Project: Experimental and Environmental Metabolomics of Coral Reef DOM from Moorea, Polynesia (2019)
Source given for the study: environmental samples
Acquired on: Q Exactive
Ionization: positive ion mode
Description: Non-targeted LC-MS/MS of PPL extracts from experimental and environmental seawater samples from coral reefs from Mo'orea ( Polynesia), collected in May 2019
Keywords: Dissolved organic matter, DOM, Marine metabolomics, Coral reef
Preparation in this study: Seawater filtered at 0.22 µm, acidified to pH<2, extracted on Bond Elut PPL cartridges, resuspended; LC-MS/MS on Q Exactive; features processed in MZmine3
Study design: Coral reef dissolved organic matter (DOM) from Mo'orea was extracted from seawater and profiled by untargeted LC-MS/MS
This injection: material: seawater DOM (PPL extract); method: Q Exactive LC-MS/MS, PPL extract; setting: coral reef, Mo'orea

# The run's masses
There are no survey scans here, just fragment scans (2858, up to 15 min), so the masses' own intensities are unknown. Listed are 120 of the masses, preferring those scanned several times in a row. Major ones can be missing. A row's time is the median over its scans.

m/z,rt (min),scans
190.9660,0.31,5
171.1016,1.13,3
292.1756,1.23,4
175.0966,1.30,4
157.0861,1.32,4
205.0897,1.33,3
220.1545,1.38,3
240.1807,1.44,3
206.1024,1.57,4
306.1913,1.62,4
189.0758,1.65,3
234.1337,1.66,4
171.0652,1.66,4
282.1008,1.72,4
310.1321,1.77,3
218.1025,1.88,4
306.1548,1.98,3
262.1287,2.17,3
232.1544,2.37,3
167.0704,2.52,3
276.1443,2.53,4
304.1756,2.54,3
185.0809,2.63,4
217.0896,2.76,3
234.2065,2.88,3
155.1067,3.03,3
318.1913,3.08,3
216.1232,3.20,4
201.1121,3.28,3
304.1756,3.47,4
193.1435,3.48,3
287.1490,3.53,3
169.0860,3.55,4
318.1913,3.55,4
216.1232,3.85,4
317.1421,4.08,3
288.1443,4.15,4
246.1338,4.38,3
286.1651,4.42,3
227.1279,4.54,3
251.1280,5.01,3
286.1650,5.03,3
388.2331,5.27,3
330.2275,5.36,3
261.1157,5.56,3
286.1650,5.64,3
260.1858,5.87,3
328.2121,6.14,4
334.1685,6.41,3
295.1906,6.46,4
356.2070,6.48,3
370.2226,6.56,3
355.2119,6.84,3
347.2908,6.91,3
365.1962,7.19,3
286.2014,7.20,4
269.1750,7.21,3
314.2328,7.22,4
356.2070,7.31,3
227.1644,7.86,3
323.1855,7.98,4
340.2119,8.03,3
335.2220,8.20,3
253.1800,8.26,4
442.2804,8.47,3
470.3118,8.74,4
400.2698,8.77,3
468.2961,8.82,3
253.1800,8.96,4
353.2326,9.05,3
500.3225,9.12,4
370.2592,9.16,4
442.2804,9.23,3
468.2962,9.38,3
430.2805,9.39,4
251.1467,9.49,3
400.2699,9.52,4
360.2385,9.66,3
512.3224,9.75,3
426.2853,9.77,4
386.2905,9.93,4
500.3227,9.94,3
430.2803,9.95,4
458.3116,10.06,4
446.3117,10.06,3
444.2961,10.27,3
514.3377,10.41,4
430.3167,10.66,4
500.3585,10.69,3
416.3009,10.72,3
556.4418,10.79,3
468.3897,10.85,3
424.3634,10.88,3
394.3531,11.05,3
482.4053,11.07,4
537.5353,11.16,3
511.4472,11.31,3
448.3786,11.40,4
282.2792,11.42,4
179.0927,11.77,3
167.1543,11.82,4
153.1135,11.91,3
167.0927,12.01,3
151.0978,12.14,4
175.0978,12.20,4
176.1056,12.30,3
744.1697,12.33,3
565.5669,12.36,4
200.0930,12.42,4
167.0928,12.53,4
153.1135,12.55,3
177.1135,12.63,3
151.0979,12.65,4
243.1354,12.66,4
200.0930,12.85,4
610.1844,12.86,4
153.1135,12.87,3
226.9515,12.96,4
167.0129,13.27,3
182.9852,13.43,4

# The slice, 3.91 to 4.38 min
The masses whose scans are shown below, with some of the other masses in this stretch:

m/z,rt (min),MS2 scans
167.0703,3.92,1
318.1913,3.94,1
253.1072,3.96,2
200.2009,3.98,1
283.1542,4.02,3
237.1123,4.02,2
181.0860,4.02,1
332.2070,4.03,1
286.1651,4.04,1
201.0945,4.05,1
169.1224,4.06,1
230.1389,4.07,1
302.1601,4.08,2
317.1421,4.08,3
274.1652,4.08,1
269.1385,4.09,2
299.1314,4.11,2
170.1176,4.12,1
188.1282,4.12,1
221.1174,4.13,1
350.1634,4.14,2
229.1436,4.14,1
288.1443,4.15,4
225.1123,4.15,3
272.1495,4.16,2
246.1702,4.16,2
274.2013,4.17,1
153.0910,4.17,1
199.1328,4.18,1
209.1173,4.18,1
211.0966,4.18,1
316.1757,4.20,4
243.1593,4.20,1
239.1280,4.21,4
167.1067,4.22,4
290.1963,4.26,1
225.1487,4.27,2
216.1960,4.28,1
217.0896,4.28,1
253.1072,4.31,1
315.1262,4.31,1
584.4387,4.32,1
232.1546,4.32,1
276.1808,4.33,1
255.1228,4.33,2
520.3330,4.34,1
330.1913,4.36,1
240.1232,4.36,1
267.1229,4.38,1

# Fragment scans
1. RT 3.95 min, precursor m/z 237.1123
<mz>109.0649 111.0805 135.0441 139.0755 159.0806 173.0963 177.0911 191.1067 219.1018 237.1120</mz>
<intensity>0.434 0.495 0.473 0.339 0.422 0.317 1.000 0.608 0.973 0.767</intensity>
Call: The ion is C13H17O4+. (p = 1.00).
Peak assignments: 237.1120: precursor; 219.1018: C13H15O3+ (loss of H2O); 191.1067: C12H15O2+ (loss of CH2O2); 177.0911: C11H13O2+ (loss of C2H4O2); 173.0963: C12H13O+ (loss of CH2O2 + H2O); 159.0806: C11H11O+ (loss of C2H6O3); 135.0441: C8H7O2+; 111.0805: C7H11O+; 109.0649: C7H9O+

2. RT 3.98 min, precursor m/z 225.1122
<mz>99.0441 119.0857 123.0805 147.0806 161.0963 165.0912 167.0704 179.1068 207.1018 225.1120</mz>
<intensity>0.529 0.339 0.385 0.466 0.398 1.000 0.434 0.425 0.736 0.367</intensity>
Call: The ion is C12H17O4+. (p = 1.00).
Peak assignments: 225.1120: precursor; 207.1018: C12H15O3+ (loss of H2O); 179.1068: C11H15O2+ (loss of CH2O2); 167.0704: C9H11O3+ (loss of C3H6O); 161.0963: C11H13O+ (loss of CH2O2 + H2O); 147.0806: C10H11O+ (loss of C2H6O3); 119.0857: C9H11+; 99.0441: C5H7O2+

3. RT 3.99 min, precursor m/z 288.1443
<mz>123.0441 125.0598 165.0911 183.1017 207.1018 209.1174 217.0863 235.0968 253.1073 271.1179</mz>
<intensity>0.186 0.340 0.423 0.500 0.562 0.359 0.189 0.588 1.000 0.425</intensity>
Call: C13H22NO6+; most likely C13H18O6 as [M+NH4]+. No structure assigned. (p = 1.00).
Peak assignments: 271.1179: C13H19O6+ (loss of NH3); 253.1073: C13H17O5+ (loss of H2O + NH3); 235.0968: C13H15O4+ (loss of 2 H2O + NH3); 217.0863: C13H13O3+; 209.1174: C12H17O3+ (loss of CH5NO3); 207.1018: C12H15O3+; 183.1017: C10H15O3+; 123.0441: C7H7O2+

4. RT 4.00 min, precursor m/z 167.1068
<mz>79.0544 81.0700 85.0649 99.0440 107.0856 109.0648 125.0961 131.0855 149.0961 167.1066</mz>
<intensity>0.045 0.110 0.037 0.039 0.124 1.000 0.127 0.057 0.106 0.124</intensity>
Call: The ion is C10H15O2+. (p = 1.00).
Peak assignments: 167.1066: precursor; 131.0855: C10H11+ (loss of 2 H2O); 125.0961: C8H13O+ (loss of C2H2O); 109.0648: C7H9O+ (loss of C3H6O); 107.0856: C8H11+ (loss of C2H4O2); 81.0700: C6H9+ (loss of C4H6O2); 79.0544: C6H7+ (loss of C4H8O2)

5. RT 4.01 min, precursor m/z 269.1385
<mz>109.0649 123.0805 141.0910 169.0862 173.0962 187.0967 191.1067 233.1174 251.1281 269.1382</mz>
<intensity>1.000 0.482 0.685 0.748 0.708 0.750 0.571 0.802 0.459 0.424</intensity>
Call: The ion is C14H21O5+. (p = 0.99).
Peak assignments: 269.1382: precursor; 251.1281: C14H19O4+ (loss of H2O); 233.1174: C14H17O3+ (loss of 2 H2O); 191.1067: C12H15O2+ (loss of C2H6O3); 187.0967: C9H15O4+ (loss of C5H6O); 173.0962: C12H13O+; 169.0862: C9H13O3+; 141.0910: C8H13O2+; 109.0649: C7H9O+

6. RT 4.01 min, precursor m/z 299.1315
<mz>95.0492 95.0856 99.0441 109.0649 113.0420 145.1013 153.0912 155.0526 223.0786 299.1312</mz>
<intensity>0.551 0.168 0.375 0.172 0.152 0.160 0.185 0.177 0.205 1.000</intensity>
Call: Best ion formula, uncertain: C15H23O4S+. (p = 0.64).
Peak assignments: 299.1312: precursor; 223.0786: C12H15O2S+ (loss of C3H8O2); 155.0526: C8H11OS+; 145.1013: C11H13+; 113.0420: C6H9S+; 109.0649: C7H9O+; 99.0441: C5H7O2+; 95.0856: C7H11+; 95.0492: C6H7O+

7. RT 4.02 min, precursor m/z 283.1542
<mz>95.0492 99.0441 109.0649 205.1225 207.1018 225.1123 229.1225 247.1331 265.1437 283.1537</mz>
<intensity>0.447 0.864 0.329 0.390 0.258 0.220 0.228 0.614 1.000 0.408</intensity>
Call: The ion is C15H23O5+. (p = 1.00).
Peak assignments: 283.1537: precursor; 265.1437: C15H21O4+ (loss of H2O); 247.1331: C15H19O3+ (loss of 2 H2O); 229.1225: C15H17O2+ (loss of 3 H2O); 225.1123: C12H17O4+ (loss of C3H6O); 207.1018: C12H15O3+ (loss of C3H8O2); 205.1225: C13H17O2+ (loss of C2H6O3); 109.0649: C7H9O+; 99.0441: C5H7O2+; 95.0492: C6H7O+

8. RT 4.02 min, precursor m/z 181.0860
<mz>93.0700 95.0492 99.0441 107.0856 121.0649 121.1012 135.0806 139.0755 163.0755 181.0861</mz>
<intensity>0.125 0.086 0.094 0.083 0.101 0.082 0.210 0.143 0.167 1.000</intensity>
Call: The ion is C10H13O3+. (p = 1.00).
Peak assignments: 181.0861: precursor; 163.0755: C10H11O2+ (loss of H2O); 121.0649: C8H9O+ (loss of C2H4O2); 107.0856: C8H11+ (loss of C2H2O3); 99.0441: C5H7O2+ (loss of C5H6O); 95.0492: C6H7O+ (loss of C4H6O2); 93.0700: C7H9+ (loss of C3H4O3)

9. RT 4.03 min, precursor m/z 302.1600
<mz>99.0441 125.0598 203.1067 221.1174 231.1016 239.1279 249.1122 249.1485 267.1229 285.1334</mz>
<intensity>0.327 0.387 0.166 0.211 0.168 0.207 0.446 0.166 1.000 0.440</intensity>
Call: C14H24NO6+; most likely C14H20O6 as [M+NH4]+. No structure assigned. (p = 0.96).
Peak assignments: 285.1334: C14H21O6+ (loss of NH3); 267.1229: C14H19O5+ (loss of H2O + NH3); 249.1122: C14H17O4+ (loss of 2 H2O + NH3); 239.1279: C13H19O4+ (loss of CH5NO2); 231.1016: C14H15O3+; 221.1174: C13H17O3+; 203.1067: C13H15O2+; 99.0441: C5H7O2+

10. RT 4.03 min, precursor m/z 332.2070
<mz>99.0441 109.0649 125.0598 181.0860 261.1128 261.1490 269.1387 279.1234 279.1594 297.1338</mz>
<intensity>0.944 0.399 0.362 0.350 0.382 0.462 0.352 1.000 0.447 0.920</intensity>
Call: C16H30NO6+; most likely C16H26O6 as [M+NH4]+. No structure assigned. (p = 0.71).
Peak assignments: 279.1594: C16H23O4+ (loss of 2 H2O + NH3); 269.1387: C14H21O5+; 261.1490: C16H21O3+; 181.0860: C10H13O3+; 109.0649: C7H9O+; 99.0441: C5H7O2+

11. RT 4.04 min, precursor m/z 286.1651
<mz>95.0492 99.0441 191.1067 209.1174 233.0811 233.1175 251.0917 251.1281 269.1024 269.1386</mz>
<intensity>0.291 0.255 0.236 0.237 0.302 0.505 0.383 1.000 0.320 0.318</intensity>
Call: C14H24NO5+; most likely C14H20O5 as [M+NH4]+. No structure assigned. (p = 0.96).
Peak assignments: 269.1386: C14H21O5+ (loss of NH3); 251.1281: C14H19O4+ (loss of H2O + NH3); 233.1175: C14H17O3+ (loss of 2 H2O + NH3); 209.1174: C12H17O3+ (loss of C2H7NO2); 191.1067: C12H15O2+; 99.0441: C5H7O2+; 95.0492: C6H7O+

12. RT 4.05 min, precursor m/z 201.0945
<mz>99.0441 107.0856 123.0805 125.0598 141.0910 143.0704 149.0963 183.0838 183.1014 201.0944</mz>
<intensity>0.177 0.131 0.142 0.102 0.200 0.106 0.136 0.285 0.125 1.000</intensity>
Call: The ion is C10H17O2S+. (p = 0.97).
Peak assignments: 201.0944: precursor; 183.0838: C10H15OS+ (loss of H2O); 141.0910: C8H13O2+ (loss of C2H4S); 107.0856: C8H11+ (loss of C2H6O2S); 99.0441: C5H7O2+

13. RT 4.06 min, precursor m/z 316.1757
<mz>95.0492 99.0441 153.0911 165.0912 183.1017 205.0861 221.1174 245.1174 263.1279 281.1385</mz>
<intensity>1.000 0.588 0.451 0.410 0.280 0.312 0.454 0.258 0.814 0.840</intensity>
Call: C15H26NO6+; most likely C15H22O6 as [M+NH4]+. No structure assigned. (p = 0.95).
Peak assignments: 281.1385: C15H21O5+ (loss of H2O + NH3); 263.1279: C15H19O4+ (loss of 2 H2O + NH3); 245.1174: C15H17O3+; 221.1174: C13H17O3+; 205.0861: C12H13O3+; 183.1017: C10H15O3+; 99.0441: C5H7O2+; 95.0492: C6H7O+

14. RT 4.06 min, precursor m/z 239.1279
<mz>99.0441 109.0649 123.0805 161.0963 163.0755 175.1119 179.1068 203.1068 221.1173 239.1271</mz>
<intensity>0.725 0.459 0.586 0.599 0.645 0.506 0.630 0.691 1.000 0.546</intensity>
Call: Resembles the [M+H-H2O]+ spectrum of artemisinin (CC1CCC2C(C)C(=O)OC3OC4(C)CCC1C32OO4, m/z 265.1434); the precursor differs by -C2H2. That gives C13H19O4+. The scaffold is a hypothesis.
Peak assignments: 239.1271: precursor; 221.1173: C13H17O3+ (loss of H2O); 203.1068: C13H15O2+ (loss of 2 H2O); 179.1068: C11H15O2+ (loss of C2H4O2); 175.1119: C12H15O+ (loss of CH2O2 + H2O); 163.0755: C10H11O2+ (loss of C3H8O2); 161.0963: C11H13O+ (loss of C2H6O3); 109.0649: C7H9O+; 99.0441: C5H7O2+

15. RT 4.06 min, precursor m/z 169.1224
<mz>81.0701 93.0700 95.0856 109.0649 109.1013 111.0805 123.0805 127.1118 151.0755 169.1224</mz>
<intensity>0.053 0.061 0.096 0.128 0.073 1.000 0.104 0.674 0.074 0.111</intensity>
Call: The ion is C10H17O2+. (p = 1.00).
Peak assignments: 169.1224: precursor; 127.1118: C8H15O+ (loss of C2H2O); 111.0805: C7H11O+ (loss of C3H6O); 109.1013: C8H13+ (loss of C2H4O2); 109.0649: C7H9O+ (loss of C3H8O); 95.0856: C7H11+ (loss of C3H6O2); 93.0700: C7H9+ (loss of C3H8O2); 81.0701: C6H9+ (loss of C4H8O2)

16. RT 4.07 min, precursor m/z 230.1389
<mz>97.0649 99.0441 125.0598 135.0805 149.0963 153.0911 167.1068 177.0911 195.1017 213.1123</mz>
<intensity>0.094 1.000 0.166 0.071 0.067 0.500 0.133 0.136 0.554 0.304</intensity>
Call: The ion is C11H20NO4+. (p = 1.00).
Peak assignments: 213.1123: C11H17O4+ (loss of NH3); 195.1017: C11H15O3+ (loss of H2O + NH3); 177.0911: C11H13O2+ (loss of 2 H2O + NH3); 167.1068: C10H15O2+ (loss of CH5NO2); 99.0441: C5H7O2+; 97.0649: C6H9O+

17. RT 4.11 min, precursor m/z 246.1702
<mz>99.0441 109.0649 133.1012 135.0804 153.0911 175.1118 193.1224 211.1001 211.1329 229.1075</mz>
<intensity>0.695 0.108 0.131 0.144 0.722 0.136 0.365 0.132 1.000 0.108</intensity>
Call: The ion is C12H24NO4+. (p = 1.00).
Peak assignments: 211.1329: C12H19O3+ (loss of H2O + NH3); 193.1224: C12H17O2+ (loss of 2 H2O + NH3); 175.1118: C12H15O+; 109.0649: C7H9O+; 99.0441: C5H7O2+

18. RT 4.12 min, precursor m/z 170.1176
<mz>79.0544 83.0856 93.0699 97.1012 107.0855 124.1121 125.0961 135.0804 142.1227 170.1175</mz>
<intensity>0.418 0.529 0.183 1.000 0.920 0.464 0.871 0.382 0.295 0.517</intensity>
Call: The ion is C9H16NO2+. (p = 1.00).
Peak assignments: 170.1175: precursor; 142.1227: C8H16NO+ (loss of CO); 125.0961: C8H13O+ (loss of CH3NO); 124.1121: C8H14N+ (loss of CH2O2); 107.0855: C8H11+ (loss of CH5NO2); 97.1012: C7H13+ (loss of C2H3NO2); 93.0699: C7H9+ (loss of C2H7NO2); 83.0856: C6H11+ (loss of C3H5NO2); 79.0544: C6H7+ (loss of C3H9NO2)

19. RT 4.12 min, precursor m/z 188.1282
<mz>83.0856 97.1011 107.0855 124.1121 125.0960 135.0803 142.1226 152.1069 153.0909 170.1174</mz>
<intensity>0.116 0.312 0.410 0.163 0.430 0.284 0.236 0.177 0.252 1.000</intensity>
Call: [M+H]+ of C9H17NO3; best candidate, uncertain: 9-amino-9-oxononanoic acid, NC(=O)CCCCCCCC(=O)O. (p = 0.53). Likely class: Fatty Acyls.
Structure candidates for C9H17NO3 [M+H]+, most likely first: 9-amino-9-oxononanoic acid, NC(=O)CCCCCCCC(=O)O, p=0.53; 8-amino-7-oxononanoic acid, CC(N)C(=O)CCCCCC(=O)O, p=0.07; 8-amino-2-methyl-8-oxooctanoic acid, CC(CCCCCC(N)=O)C(=O)O, p=0.05; other, p=0.35
Peak assignments: 170.1174: C9H16NO2+ (loss of H2O); 152.1069: C9H14NO+ (loss of 2 H2O); 142.1226: C8H16NO+ (loss of CH2O2); 125.0960: C8H13O+ (loss of CH5NO2); 124.1121: C8H14N+ (loss of CH2O2 + H2O); 107.0855: C8H11+; 97.1011: C7H13+ (loss of C2H5NO3); 83.0856: C6H11+

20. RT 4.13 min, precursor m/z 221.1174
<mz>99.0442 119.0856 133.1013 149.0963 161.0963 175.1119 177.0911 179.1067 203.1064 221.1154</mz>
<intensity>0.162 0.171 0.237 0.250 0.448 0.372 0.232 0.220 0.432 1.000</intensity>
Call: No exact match. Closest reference: artemisinin, CC1CCC2C(C)C(=O)OC3OC4(C)CCC1C32OO4 ([M+H-2H2O]+ 247.1329), shifted by -26.0157 (-C2H2). That gives C13H17O3+. The link is tentative.
Peak assignments: 221.1154: precursor; 203.1064: C13H15O2+ (loss of H2O); 179.1067: C11H15O2+ (loss of C2H2O); 177.0911: C11H13O2+ (loss of C2H4O); 175.1119: C12H15O+ (loss of CH2O2); 161.0963: C11H13O+ (loss of C2H4O2); 119.0856: C9H11+

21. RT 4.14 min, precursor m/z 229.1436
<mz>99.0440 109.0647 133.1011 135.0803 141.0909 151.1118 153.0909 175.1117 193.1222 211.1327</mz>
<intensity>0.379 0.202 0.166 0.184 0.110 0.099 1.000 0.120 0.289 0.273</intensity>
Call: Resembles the [M+H]+ spectrum of Alyxialactone (CC1C(O)CC2C(CO)C(=O)OCC12, m/z 201.1121); the precursor differs by +C2H4. That gives C12H20O4 ([M+H]+). The scaffold is a hypothesis.
Peak assignments: 211.1327: C12H19O3+ (loss of H2O); 193.1222: C12H17O2+ (loss of 2 H2O); 175.1117: C12H15O+ (loss of 3 H2O); 151.1118: C10H15O+ (loss of C2H6O3); 109.0647: C7H9O+

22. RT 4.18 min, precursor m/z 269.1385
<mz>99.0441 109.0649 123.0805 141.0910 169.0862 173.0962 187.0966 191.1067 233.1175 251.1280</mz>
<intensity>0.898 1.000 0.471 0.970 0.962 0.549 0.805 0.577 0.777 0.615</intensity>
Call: The ion is C14H21O5+. (p = 0.99).
Peak assignments: 251.1280: C14H19O4+ (loss of H2O); 233.1175: C14H17O3+ (loss of 2 H2O); 191.1067: C12H15O2+ (loss of C2H6O3); 187.0966: C9H15O4+ (loss of C5H6O); 173.0962: C12H13O+; 169.0862: C9H13O3+; 141.0910: C8H13O2+; 109.0649: C7H9O+; 99.0441: C5H7O2+

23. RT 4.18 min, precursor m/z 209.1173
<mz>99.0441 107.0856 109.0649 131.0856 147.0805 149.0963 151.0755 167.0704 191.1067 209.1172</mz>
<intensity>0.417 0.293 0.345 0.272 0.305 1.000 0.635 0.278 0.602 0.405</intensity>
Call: The ion is C12H17O3+. (p = 1.00).
Peak assignments: 209.1172: precursor; 191.1067: C12H15O2+ (loss of H2O); 167.0704: C9H11O3+ (loss of C3H6); 151.0755: C9H11O2+ (loss of C3H6O); 147.0805: C10H11O+ (loss of C2H6O2); 131.0856: C10H11+ (loss of C2H6O3); 109.0649: C7H9O+; 107.0856: C8H11+; 99.0441: C5H7O2+

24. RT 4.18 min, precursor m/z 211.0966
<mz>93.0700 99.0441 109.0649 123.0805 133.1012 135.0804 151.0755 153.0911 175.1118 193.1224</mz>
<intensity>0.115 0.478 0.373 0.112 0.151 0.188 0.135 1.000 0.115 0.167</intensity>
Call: The ion is C11H15O4+. (p = 1.00).
Peak assignments: 151.0755: C9H11O2+ (loss of C2H4O2); 109.0649: C7H9O+; 99.0441: C5H7O2+; 93.0700: C7H9+

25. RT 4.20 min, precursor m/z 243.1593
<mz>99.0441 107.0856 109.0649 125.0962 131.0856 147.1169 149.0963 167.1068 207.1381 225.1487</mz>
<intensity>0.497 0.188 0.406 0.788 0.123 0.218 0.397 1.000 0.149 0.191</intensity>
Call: C13H23O4+; most likely C13H22O4 as [M+H]+. No structure assigned. (p = 0.87).
Peak assignments: 225.1487: C13H21O3+ (loss of H2O); 207.1381: C13H19O2+ (loss of 2 H2O); 167.1068: C10H15O2+ (loss of C3H8O2); 147.1169: C11H15+; 131.0856: C10H11+; 125.0962: C8H13O+; 109.0649: C7H9O+; 107.0856: C8H11+; 99.0441: C5H7O2+

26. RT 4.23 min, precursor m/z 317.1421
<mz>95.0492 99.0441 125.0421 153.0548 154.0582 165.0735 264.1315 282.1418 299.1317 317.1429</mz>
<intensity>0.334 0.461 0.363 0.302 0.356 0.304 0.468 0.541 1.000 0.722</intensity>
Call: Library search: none. No formula scored well. Mass differences fit H2O to 299.1317. Small ions: 153.0548 C8H9O3+, 99.0441 C5H7O2+, 95.0492 C6H7O+.

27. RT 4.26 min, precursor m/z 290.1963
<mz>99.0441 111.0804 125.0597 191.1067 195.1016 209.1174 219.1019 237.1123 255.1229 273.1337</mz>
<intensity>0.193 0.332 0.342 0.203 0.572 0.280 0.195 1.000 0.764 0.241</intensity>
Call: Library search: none. No formula scored well. Small ions: 111.0804 C7H11O+, 99.0441 C5H7O2+.

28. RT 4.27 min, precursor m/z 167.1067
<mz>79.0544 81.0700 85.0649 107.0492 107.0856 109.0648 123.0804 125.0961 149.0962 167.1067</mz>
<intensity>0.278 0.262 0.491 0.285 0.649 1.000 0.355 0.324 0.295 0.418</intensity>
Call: The ion is C10H15O2+. (p = 1.00).
Peak assignments: 167.1067: precursor; 125.0961: C8H13O+ (loss of C2H2O); 109.0648: C7H9O+ (loss of C3H6O); 107.0856: C8H11+ (loss of C2H4O2); 107.0492: C7H7O+ (loss of C3H8O); 85.0649: C5H9O+ (loss of C5H6O); 81.0700: C6H9+ (loss of C4H6O2); 79.0544: C6H7+ (loss of C4H8O2)

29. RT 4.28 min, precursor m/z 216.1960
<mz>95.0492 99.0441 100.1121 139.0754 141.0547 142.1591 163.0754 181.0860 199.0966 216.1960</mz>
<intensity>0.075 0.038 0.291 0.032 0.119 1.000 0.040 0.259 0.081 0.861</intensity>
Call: C12H26NO2+; most likely C12H25NO2 as [M+H]+. No structure assigned. (p = 0.96).
Structure candidates for C12H25NO2 [M+H]+, most likely first: 3-(dibutylamino)-2-methylpropanoic acid, CCCCN(CCCC)CC(C)C(=O)O, p=0.10; methyl 3-(dibutylamino)propanoate, CCCCN(CCCC)CCC(=O)OC, p=0.05; other, p=0.85
Peak assignments: 216.1960: precursor; 142.1591: C9H20N+ (loss of C3H6O2); 100.1121: C6H14N+; 95.0492: C6H7O+

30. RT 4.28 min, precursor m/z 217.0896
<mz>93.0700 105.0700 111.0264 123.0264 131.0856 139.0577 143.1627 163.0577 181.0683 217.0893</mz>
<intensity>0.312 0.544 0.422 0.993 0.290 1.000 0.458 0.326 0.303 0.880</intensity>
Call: Best ion formula, uncertain: C10H17O3S+. (p = 0.51).
Peak assignments: 217.0893: precursor; 181.0683: C10H13OS+ (loss of 2 H2O); 163.0577: C10H11S+ (loss of 3 H2O); 139.0577: C8H11S+ (loss of C2H6O3); 131.0856: C10H11+; 123.0264: C7H7S+; 111.0264: C6H7S+; 105.0700: C8H9+; 93.0700: C7H9+

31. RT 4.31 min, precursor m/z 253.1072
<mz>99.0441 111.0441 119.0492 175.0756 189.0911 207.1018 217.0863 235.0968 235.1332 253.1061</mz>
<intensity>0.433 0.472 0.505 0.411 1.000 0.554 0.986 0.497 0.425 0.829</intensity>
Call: The ion is C13H17O5+. (p = 0.99).
Peak assignments: 253.1061: precursor; 235.0968: C13H15O4+ (loss of H2O); 217.0863: C13H13O3+ (loss of 2 H2O); 207.1018: C12H15O3+ (loss of CH2O2); 189.0911: C12H13O2+ (loss of CH2O2 + H2O); 175.0756: C11H11O2+ (loss of C2H6O3); 119.0492: C8H7O+; 111.0441: C6H7O2+; 99.0441: C5H7O2+

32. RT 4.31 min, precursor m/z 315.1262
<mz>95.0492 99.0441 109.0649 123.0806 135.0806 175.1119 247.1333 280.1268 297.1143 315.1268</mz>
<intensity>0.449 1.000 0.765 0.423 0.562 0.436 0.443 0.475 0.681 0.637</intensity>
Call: Best ion formula, uncertain: C15H23O5S+. (p = 0.84).
Peak assignments: 315.1268: precursor; 247.1333: C15H19O3+; 175.1119: C12H15O+; 109.0649: C7H9O+; 99.0441: C5H7O2+; 95.0492: C6H7O+

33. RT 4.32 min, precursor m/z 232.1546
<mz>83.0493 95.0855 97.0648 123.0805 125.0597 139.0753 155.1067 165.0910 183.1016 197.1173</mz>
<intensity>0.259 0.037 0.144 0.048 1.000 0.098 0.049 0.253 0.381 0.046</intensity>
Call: The ion is C11H22NO4+. (p = 1.00).
Peak assignments: 197.1173: C11H17O3+ (loss of H2O + NH3); 183.1016: C10H15O3+; 155.1067: C9H15O2+ (loss of C2H7NO2); 97.0648: C6H9O+; 83.0493: C5H7O+

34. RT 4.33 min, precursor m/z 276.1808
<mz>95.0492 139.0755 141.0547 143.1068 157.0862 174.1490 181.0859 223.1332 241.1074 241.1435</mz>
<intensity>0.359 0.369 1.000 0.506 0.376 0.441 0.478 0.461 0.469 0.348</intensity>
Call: Best ion formula, uncertain: C13H26NO5+. (p = 0.57).
Peak assignments: 241.1435: C13H21O4+ (loss of H2O + NH3); 223.1332: C13H19O3+ (loss of 2 H2O + NH3); 181.0859: C10H13O3+; 174.1490: C9H20NO2+; 157.0862: C8H13O3+; 143.1068: C8H15O2+; 141.0547: C7H9O3+; 95.0492: C6H7O+

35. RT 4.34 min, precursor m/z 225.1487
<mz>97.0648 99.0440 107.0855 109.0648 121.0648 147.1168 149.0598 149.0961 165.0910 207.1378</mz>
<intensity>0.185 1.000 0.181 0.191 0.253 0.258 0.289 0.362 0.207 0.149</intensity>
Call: C13H21O3+; most likely C13H20O3 as [M+H]+. No structure assigned. (p = 0.88).
Peak assignments: 207.1378: C13H19O2+ (loss of H2O); 147.1168: C11H15+ (loss of C2H6O3); 121.0648: C8H9O+; 109.0648: C7H9O+; 107.0855: C8H11+; 99.0440: C5H7O2+; 97.0648: C6H9O+

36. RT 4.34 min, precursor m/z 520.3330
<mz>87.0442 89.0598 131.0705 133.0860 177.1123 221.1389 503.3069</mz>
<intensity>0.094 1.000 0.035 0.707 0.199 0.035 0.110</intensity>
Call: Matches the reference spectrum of undecaethylene glycol. Formula C22H46O12, ion [M+NH4]+, structure OCCOCCOCCOCCOCCOCCOCCOCCOCCOCCOCCO. A positional isomer or stereoisomer could give the same spectrum.
Peak assignments: 503.3069: C22H47O12+ (loss of NH3); 221.1389: C10H21O5+; 177.1123: C8H17O4+; 131.0705: C6H11O3+; 89.0598: C4H9O2+; 87.0442: C4H7O2+

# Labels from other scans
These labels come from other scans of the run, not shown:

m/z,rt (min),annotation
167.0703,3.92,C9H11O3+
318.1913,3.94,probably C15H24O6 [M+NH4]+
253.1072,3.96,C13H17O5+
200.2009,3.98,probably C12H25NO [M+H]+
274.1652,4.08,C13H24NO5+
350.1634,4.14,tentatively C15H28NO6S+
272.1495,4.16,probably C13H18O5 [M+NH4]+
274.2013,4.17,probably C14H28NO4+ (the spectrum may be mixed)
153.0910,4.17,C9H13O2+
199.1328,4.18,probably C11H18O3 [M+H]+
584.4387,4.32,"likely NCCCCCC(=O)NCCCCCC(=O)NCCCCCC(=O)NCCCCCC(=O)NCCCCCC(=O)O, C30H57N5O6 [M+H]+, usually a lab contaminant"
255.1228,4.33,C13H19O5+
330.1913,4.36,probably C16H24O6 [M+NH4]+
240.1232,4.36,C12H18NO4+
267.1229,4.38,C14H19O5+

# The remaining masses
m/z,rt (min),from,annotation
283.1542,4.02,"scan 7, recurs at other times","C15H23O5+ (perhaps background, or a peak's tail)"
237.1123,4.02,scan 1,C13H17O4+
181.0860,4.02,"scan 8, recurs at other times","C10H13O3+ (perhaps background, or a peak's tail)"
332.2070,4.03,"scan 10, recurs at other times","probably C16H26O6 [M+NH4]+ (perhaps background, or a peak's tail)"
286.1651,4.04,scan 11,probably C14H20O5 [M+NH4]+
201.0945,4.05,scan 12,C10H17O2S+
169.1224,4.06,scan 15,C10H17O2+
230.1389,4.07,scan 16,C11H20NO4+
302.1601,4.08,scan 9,probably C14H20O6 [M+NH4]+
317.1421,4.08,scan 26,not assigned
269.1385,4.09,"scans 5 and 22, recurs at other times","C14H21O5+ (perhaps background, or a peak's tail)"
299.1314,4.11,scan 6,tentatively C15H23O4S+
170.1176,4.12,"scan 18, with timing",probably [M+H-H2O]+ of the molecule that gives 188.1282 (tentatively 9-amino-9-oxononanoic acid)
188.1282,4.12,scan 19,"tentatively 9-amino-9-oxononanoic acid, C9H17NO3 [M+H]+"
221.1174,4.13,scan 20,C13H17O3+
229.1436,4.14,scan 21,probably C12H20O4 [M+H]+
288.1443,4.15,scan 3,probably C13H18O6 [M+NH4]+
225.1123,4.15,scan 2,C12H17O4+
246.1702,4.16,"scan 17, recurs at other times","C12H24NO4+ (perhaps background, or a peak's tail)"
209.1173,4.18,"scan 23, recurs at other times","C12H17O3+ (perhaps background, or a peak's tail)"
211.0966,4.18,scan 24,C11H15O4+
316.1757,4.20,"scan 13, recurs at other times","probably C15H22O6 [M+NH4]+ (perhaps background, or a peak's tail)"
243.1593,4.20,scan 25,probably C13H22O4 [M+H]+
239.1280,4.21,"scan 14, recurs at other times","C13H19O4+ (perhaps background, or a peak's tail)"
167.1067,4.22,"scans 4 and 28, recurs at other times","C10H15O2+ (perhaps background, or a peak's tail)"
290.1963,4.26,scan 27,not assigned
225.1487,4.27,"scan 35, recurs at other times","probably C13H20O3 [M+H]+ (perhaps background, or a peak's tail)"
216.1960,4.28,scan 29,probably C12H25NO2 [M+H]+
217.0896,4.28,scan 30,tentatively C10H17O3S+
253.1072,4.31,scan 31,C13H17O5+
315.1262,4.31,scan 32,tentatively C15H23O5S+
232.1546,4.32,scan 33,C11H22NO4+
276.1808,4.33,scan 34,tentatively C13H26NO5+
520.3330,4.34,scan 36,"putatively undecaethylene glycol, C22H46O12 [M+NH4]+, usually a lab contaminant"

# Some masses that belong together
- At 4.12 min, 2 masses probably come from one molecule, tentatively 9-amino-9-oxononanoic acid (C9H17NO3): 188.1282 [M+H]+ and 170.1176 [M+H-H2O]+.